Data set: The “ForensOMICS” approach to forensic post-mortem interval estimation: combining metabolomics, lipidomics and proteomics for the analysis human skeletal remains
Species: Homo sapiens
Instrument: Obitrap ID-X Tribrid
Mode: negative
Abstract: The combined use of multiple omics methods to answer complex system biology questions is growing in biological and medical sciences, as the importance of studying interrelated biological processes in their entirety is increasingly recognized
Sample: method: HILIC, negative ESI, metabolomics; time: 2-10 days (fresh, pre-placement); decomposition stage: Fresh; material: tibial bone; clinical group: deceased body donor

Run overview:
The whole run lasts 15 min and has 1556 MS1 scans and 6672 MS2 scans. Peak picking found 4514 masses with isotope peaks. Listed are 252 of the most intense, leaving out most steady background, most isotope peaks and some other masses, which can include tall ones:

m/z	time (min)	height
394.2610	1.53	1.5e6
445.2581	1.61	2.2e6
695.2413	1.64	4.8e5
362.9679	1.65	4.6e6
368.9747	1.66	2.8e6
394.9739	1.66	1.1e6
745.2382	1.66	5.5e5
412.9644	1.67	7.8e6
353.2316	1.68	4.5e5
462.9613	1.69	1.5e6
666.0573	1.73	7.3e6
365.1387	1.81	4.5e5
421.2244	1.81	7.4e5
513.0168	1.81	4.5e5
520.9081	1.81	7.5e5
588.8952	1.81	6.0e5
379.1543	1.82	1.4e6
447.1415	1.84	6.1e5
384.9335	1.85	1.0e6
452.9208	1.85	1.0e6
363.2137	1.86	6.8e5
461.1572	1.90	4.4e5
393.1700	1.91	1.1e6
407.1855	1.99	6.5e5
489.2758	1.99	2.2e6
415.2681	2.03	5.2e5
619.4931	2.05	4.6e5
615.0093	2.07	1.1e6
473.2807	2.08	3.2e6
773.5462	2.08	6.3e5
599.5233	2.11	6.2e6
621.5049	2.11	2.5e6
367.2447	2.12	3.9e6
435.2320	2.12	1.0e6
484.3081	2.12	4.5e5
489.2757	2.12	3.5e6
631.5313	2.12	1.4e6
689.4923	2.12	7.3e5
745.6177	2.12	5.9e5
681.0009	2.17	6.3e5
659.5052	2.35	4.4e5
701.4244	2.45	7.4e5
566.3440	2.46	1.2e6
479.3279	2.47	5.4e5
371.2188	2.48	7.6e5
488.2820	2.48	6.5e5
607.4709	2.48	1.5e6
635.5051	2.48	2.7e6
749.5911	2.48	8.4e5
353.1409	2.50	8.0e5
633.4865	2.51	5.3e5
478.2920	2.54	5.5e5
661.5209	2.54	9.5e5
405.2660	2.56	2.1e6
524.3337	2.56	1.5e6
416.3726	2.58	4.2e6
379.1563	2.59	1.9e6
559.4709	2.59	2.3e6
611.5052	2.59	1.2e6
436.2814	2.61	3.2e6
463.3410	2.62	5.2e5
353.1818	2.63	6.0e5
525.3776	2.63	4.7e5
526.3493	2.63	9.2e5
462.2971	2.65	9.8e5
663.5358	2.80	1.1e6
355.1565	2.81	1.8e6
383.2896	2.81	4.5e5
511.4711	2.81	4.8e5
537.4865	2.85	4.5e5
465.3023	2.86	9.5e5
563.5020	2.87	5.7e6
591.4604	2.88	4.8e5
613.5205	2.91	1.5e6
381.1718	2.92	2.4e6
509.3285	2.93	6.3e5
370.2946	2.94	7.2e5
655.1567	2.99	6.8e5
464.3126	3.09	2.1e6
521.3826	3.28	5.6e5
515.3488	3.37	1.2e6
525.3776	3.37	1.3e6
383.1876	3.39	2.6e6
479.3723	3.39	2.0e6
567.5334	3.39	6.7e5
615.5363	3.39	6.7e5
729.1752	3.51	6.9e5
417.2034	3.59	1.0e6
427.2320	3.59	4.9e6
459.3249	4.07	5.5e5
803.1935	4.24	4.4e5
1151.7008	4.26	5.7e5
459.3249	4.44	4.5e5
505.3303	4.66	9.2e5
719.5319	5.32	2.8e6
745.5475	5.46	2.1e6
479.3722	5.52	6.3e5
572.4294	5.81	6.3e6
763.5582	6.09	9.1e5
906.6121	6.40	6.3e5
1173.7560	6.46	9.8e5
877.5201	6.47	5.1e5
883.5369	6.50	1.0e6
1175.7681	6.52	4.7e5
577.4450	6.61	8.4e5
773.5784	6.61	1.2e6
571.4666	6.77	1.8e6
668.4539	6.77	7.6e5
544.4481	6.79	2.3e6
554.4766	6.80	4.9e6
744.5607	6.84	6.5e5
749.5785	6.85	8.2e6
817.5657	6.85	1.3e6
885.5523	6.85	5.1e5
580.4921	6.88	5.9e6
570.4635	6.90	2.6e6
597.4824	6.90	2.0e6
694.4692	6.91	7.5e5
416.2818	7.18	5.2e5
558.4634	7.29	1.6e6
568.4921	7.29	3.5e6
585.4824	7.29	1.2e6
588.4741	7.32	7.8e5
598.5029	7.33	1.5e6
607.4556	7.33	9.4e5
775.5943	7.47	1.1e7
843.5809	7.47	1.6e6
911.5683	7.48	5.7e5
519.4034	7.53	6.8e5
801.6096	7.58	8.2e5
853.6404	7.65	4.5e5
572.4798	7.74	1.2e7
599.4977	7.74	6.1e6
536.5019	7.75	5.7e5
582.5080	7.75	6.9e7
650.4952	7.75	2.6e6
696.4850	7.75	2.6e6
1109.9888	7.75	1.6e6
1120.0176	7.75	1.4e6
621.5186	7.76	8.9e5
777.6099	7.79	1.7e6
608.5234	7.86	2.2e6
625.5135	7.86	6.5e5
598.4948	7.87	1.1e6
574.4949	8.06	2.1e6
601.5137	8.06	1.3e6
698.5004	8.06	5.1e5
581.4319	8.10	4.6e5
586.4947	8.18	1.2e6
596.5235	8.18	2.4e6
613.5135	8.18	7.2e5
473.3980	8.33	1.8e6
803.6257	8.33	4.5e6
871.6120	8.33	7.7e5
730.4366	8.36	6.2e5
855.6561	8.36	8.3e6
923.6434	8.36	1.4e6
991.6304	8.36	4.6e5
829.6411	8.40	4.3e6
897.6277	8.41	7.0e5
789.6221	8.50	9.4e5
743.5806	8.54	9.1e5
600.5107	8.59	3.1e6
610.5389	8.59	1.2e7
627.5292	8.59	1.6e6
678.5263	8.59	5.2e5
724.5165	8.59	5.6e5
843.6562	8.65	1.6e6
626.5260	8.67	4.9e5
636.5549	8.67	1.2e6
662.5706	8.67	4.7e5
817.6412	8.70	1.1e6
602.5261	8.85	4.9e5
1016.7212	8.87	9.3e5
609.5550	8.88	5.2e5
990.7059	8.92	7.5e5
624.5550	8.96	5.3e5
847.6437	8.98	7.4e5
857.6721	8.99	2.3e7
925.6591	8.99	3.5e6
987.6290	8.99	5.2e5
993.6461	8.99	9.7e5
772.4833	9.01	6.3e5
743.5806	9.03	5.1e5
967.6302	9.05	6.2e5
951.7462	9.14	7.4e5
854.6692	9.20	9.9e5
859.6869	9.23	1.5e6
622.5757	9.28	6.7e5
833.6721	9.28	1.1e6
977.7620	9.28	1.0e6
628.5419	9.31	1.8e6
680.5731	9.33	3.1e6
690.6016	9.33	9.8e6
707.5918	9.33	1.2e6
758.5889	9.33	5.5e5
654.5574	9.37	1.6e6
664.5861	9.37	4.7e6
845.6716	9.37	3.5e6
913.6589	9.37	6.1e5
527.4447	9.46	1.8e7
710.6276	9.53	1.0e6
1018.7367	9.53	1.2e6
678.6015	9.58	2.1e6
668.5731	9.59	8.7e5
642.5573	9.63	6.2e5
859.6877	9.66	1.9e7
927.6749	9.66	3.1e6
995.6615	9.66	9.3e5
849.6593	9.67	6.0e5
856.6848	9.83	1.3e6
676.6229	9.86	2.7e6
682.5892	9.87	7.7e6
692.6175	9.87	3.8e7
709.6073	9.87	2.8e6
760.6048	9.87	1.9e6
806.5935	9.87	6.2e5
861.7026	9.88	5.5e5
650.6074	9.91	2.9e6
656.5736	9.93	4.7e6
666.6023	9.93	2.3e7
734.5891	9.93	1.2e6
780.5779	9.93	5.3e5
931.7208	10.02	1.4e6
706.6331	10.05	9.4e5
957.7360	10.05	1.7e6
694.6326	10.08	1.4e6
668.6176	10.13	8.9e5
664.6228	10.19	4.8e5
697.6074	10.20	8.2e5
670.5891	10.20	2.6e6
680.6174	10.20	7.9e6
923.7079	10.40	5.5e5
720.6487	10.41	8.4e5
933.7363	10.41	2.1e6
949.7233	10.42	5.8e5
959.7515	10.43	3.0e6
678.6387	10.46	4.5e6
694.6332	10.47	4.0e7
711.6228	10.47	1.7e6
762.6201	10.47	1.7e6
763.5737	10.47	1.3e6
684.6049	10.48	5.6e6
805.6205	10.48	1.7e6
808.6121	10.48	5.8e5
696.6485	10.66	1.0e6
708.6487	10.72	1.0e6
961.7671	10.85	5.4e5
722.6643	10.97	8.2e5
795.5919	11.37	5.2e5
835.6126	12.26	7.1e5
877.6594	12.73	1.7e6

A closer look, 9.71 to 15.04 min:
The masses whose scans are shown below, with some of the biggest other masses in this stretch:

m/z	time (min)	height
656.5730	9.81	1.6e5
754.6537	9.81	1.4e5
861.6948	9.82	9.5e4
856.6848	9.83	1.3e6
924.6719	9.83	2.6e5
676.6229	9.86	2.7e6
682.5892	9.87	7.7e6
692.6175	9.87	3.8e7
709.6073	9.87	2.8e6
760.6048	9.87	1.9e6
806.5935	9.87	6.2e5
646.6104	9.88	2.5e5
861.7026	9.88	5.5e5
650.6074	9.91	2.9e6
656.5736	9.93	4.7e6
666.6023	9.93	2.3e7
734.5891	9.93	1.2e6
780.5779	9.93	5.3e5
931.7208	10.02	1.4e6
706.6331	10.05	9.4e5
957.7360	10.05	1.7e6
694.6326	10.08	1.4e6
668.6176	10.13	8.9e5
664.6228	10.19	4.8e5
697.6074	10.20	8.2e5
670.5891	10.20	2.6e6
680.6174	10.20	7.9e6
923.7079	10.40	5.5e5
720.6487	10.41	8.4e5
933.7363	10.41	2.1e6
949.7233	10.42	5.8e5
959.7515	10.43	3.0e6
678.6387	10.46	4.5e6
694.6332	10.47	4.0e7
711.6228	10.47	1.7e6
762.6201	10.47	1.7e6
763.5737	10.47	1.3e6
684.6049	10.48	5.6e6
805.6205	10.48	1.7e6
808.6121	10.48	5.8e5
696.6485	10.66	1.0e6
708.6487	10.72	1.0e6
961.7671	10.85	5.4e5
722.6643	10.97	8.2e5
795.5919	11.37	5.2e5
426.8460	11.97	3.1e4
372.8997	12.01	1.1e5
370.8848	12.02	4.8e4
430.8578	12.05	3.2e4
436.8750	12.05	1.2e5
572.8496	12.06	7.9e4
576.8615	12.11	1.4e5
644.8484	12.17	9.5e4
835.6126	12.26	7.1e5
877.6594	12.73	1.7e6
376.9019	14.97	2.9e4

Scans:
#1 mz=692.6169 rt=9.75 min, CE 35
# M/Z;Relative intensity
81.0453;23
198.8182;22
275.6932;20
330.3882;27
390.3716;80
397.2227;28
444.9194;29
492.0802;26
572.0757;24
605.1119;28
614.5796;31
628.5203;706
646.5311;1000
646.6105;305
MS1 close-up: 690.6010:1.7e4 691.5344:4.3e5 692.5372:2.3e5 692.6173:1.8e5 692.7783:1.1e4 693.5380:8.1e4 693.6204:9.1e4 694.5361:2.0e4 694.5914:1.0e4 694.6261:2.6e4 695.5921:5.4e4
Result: Ion formula C43H82NO5-; adduct and structure open. Some main peaks are unassigned, so the spectrum may be mixed. The spectrum may be mixed.

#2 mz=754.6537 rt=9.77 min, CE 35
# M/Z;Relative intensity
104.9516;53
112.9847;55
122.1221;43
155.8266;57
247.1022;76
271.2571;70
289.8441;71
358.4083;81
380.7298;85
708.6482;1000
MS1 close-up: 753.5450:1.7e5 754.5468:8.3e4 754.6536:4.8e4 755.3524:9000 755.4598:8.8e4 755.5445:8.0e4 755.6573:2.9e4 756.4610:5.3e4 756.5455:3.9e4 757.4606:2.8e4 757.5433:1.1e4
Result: Tentative composition C45H88NO7-. Estimated probability 0.75. The spectrum may be mixed.
Peak assignments: 708.6482 C44H86NO5- (loss of CH2O2)

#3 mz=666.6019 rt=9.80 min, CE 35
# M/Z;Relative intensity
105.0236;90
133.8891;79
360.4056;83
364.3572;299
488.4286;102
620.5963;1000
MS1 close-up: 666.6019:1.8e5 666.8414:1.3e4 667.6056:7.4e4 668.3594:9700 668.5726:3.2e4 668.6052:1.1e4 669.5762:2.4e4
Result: Tentative composition C41H80NO5-. Estimated probability 0.80.
Peak assignments: 620.5963 C40H78NO3- (loss of CH2O2); 488.4286 C28H58NO5- (loss of C13H22); 364.3572 C24H46NO-

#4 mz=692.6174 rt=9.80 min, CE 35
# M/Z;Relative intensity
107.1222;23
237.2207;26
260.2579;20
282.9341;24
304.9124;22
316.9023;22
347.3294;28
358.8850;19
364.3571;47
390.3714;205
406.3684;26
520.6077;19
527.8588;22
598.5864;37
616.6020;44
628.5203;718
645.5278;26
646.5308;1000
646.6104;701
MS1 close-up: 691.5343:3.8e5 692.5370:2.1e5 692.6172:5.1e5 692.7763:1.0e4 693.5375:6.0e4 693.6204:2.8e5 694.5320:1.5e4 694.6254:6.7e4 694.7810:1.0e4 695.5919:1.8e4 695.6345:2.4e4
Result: Ion formula C43H82NO5-; adduct and structure open. This ion alone may not settle the call. Some main peaks are unassigned, so the spectrum may be mixed.

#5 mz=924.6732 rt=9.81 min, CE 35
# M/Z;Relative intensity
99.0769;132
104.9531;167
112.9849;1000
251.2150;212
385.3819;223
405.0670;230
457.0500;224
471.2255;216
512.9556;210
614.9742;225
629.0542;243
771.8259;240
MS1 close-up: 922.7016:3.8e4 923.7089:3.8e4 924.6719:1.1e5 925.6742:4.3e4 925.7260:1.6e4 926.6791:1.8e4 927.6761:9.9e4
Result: Ion formula C50H95NNaO12-; adduct and structure open. This ion alone may not settle the call.

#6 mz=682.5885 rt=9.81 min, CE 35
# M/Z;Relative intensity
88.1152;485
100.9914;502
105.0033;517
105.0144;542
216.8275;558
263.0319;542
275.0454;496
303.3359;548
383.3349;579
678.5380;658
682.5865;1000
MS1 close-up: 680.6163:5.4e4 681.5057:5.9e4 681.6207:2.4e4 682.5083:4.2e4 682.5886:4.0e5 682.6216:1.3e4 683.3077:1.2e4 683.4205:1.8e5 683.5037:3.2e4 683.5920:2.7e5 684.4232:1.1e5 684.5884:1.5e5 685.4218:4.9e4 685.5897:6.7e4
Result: Comes out with scan 1, and together they fit one molecule, C42H81NO3, as [M+HCOO]- there and [M+Cl]- here. That would make the ion C42H81ClNO3-.

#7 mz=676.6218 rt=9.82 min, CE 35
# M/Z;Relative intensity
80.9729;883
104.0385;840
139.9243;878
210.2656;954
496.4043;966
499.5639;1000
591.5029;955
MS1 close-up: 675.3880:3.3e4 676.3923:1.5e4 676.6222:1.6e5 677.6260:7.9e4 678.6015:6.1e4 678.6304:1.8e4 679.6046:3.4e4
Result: Tentative composition C43H82NO4-. A better scan would help confirm this. Some main peaks are unassigned, so the spectrum may be mixed.

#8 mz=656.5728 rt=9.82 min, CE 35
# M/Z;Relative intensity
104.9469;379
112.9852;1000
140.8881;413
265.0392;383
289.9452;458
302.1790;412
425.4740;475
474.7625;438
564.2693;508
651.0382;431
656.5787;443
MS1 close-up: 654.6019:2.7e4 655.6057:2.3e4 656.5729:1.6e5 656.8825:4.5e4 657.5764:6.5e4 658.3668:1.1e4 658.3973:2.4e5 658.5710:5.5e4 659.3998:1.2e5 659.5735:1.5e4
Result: Tentative composition C40H79ClNO3-. This ion alone may not settle the call. Some main peaks are unassigned, so the spectrum may be mixed.

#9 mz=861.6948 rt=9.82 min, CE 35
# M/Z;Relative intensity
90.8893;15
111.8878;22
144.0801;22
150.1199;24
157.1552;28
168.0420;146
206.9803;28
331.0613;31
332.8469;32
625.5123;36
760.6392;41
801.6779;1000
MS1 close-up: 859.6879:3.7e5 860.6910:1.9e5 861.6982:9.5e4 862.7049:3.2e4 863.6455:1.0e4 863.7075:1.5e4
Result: Tentatively the lipid SM 42:1;O2 (C47H95N2O6P, [M+HCOO]-). What was isolated is the M+2 isotope of that ion. Estimated probability 0.53.

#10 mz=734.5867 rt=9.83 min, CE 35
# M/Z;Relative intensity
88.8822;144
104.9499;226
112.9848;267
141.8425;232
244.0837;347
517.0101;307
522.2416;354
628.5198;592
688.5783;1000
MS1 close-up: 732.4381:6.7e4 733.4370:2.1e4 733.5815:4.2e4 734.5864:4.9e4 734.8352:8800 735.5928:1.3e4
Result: Appears at about the same time as scan 3, and the two masses fit one molecule, C40H79NO3, as [M+HCOO]- there and [M+HCOO+HCOONa]- here. So this ion is probably C42H81NNaO7-.
Peak assignments: 688.5783 C41H79NNaO5- (loss of CH2O2); 244.0837 C10H14NO6-; 112.9848 C2H2NaO4-

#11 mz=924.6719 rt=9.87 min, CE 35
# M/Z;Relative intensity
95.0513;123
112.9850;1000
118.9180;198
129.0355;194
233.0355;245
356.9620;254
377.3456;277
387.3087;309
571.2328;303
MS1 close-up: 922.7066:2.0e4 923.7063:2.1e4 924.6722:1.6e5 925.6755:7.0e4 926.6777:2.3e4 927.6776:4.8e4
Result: Ion formula C50H95NNaO12-; adduct and structure open. This ion alone may not settle the call. Estimated probability 0.98.
Peak assignments: 387.3087 C22H43O5-; 129.0355 C9H5O-; 112.9850 C2H2NaO4-; 95.0513 C6H7O-

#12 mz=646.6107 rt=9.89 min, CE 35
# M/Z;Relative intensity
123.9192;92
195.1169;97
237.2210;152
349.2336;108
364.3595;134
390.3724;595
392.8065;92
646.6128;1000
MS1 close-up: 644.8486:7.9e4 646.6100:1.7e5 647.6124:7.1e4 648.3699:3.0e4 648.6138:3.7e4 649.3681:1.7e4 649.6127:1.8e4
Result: Comes out with scan 1, and together they fit one molecule, C42H81NO3, as [M+HCOO]- there and [M-H]- here. Likely the lipid Cer 42:2;O2 (C42H81NO3, [M-H]-). Estimated probability 0.75.
Peak assignments: 646.6128 C42H80NO3- precursor; 390.3724 C26H48NO-; 364.3595 C24H46NO-; 237.2210 C16H29O-; 195.1169 C15H15-

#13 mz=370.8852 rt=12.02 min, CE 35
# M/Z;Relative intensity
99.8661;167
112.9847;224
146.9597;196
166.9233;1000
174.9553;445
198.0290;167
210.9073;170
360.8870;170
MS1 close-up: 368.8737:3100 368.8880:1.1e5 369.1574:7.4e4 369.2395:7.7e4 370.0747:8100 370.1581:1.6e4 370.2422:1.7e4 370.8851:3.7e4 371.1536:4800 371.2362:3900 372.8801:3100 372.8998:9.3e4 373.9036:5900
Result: Reads as inorganic or metal-containing ion. Estimated probability 0.80.

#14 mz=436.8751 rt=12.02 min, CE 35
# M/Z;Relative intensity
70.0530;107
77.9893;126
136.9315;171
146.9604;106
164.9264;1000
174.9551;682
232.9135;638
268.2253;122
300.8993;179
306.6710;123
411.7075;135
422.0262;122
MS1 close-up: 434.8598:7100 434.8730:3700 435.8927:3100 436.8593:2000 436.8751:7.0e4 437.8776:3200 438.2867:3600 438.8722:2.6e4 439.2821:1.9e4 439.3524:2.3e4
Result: Reads as inorganic or metal-containing ion. Estimated probability 0.80.

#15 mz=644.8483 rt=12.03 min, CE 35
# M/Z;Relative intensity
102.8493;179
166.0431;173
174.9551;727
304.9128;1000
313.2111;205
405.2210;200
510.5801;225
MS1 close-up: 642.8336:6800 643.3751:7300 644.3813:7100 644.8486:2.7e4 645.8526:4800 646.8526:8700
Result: Reads as inorganic or metal-containing ion. Estimated probability 0.65.

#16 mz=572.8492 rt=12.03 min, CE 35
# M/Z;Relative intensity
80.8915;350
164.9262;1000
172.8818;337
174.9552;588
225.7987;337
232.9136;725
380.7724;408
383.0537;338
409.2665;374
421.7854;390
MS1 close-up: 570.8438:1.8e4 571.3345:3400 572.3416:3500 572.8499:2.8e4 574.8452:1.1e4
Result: Reads as inorganic or metal-containing ion. Estimated probability 0.65.

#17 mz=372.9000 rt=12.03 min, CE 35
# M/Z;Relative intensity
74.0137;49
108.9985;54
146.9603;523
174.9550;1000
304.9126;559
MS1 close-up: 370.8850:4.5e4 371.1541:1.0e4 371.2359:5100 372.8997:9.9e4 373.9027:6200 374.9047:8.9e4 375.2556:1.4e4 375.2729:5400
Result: Reads as inorganic or metal-containing ion. Estimated probability 0.80.

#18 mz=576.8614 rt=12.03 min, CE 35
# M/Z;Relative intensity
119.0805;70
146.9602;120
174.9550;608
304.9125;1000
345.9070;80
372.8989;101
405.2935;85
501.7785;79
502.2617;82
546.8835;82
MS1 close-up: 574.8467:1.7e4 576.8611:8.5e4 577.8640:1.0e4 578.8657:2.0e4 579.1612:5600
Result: Reads as inorganic or metal-containing ion. Estimated probability 0.80.

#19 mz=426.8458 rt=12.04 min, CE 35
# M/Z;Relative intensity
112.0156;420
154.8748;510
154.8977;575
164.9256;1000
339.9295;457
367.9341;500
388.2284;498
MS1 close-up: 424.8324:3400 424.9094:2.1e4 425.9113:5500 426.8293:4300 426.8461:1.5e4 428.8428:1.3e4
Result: Reads as inorganic or metal-containing ion. Estimated probability 0.65.

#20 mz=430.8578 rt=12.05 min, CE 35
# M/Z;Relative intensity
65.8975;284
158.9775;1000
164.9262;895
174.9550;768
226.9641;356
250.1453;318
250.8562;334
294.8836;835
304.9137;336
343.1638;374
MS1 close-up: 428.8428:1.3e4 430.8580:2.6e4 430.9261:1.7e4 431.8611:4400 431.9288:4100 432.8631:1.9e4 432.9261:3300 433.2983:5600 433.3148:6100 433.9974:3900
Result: Reads as inorganic or metal-containing ion. Estimated probability 0.80.

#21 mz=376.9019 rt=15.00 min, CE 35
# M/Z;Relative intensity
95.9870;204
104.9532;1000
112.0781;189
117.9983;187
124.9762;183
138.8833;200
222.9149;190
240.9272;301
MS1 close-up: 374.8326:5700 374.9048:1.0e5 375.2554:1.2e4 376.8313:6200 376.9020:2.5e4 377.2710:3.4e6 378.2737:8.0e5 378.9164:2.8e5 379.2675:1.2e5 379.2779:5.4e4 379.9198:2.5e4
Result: Reads as inorganic or metal-containing ion. Estimated probability 0.65. The spectrum may be mixed.

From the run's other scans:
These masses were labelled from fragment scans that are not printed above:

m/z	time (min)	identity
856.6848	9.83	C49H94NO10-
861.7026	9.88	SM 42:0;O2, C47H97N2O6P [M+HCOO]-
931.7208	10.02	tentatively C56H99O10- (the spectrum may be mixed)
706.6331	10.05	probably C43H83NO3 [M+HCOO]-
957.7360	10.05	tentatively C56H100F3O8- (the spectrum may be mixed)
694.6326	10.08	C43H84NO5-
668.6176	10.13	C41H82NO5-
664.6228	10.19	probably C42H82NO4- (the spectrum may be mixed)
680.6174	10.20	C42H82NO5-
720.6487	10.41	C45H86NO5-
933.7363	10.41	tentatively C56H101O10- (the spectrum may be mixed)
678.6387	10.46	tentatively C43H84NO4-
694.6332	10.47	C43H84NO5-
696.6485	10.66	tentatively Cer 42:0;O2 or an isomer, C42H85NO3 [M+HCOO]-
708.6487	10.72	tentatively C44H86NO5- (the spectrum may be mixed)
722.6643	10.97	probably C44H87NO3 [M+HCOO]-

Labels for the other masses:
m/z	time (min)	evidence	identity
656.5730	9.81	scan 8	tentatively C40H79ClNO3- (the spectrum may be mixed)
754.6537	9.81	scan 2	tentatively C45H88NO7- (the spectrum may be mixed)
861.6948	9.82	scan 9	perhaps an isotope peak of C48H96N2O8P-
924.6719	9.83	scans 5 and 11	probably C50H95NNaO12-
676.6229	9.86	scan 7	tentatively C43H82NO4- (the spectrum may be mixed)
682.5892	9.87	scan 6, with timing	probably [M+Cl]- of the molecule that gives 646.6104 (likely Cer 42:2;O2)
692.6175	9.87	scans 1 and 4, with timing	probably [M+HCOO]- of the molecule that gives 646.6104 (likely Cer 42:2;O2)
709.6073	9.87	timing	probably [M+NO3]- of the molecule that gives 646.6104 (likely Cer 42:2;O2)
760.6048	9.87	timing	probably [M+CF3COO]- of the molecule that gives 646.6104 (likely Cer 42:2;O2)
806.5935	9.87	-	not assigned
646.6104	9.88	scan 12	likely Cer 42:2;O2, C42H81NO3 [M-H]-
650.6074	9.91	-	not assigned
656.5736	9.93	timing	probably [M+Cl]- of the molecule that gives 666.6023 (tentatively C40H79NO3)
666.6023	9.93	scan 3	tentatively C41H80NO5-, which with 656.5736 and 734.5891 fits [M+HCOO]- of C40H79NO3
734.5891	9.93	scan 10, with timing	probably [M+HCOO+HCOONa]- of the molecule that gives 666.6023 (tentatively C40H79NO3)
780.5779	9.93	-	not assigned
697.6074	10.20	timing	probably [M+NO3]- of the molecule that gives 680.6174 (C41H81NO3)
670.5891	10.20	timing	probably [M+Cl]- of the molecule that gives 680.6174 (C41H81NO3)
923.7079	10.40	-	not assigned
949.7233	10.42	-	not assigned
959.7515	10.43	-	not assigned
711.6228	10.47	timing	probably [M+NO3]- of the molecule that gives 694.6332 (C42H83NO3)
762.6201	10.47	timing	probably [M+HCOO+HCOONa]- of the molecule that gives 694.6332 (C42H83NO3)
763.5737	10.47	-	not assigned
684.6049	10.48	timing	probably [M+Cl]- of the molecule that gives 694.6332 (C42H83NO3)
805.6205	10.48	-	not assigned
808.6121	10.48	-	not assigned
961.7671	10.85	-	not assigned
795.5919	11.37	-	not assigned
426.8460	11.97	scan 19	probably an inorganic or metal-containing ion
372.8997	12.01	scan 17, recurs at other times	probably an inorganic or metal-containing ion (perhaps background, or a peak's tail)
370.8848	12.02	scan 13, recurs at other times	probably an inorganic or metal-containing ion (perhaps background, or a peak's tail)
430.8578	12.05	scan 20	probably an inorganic or metal-containing ion
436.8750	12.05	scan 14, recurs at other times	probably an inorganic or metal-containing ion (perhaps background, or a peak's tail)
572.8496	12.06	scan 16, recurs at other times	probably an inorganic or metal-containing ion (perhaps background, or a peak's tail)
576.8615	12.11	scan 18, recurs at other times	probably an inorganic or metal-containing ion (perhaps background, or a peak's tail)
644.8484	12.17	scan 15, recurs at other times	probably an inorganic or metal-containing ion (perhaps background, or a peak's tail)
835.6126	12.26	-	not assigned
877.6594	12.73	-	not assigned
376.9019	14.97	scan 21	probably an inorganic or metal-containing ion

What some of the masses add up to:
- At 9.88 min, 5 masses probably come from one molecule, likely Cer 42:2;O2 (C42H81NO3): 646.6104 [M-H]-, 692.6175 [M+HCOO]-, 682.5892 [M+Cl]-, 709.6073 [M+NO3]- and 760.6048 [M+CF3COO]-.
- At 9.93 min, 3 masses probably come from one molecule, C40H79NO3: 666.6023 [M+HCOO]-, 656.5736 [M+Cl]- and 734.5891 [M+HCOO+HCOONa]-.
- At 10.20 min, 3 masses probably come from one molecule, C41H81NO3: 680.6174 [M+HCOO]-, 670.5891 [M+Cl]- and 697.6074 [M+NO3]-.
- At 10.47 min, 4 masses probably come from one molecule, C42H83NO3: 694.6332 [M+HCOO]-, 684.6049 [M+Cl]-, 711.6228 [M+NO3]- and 762.6201 [M+HCOO+HCOONa]-.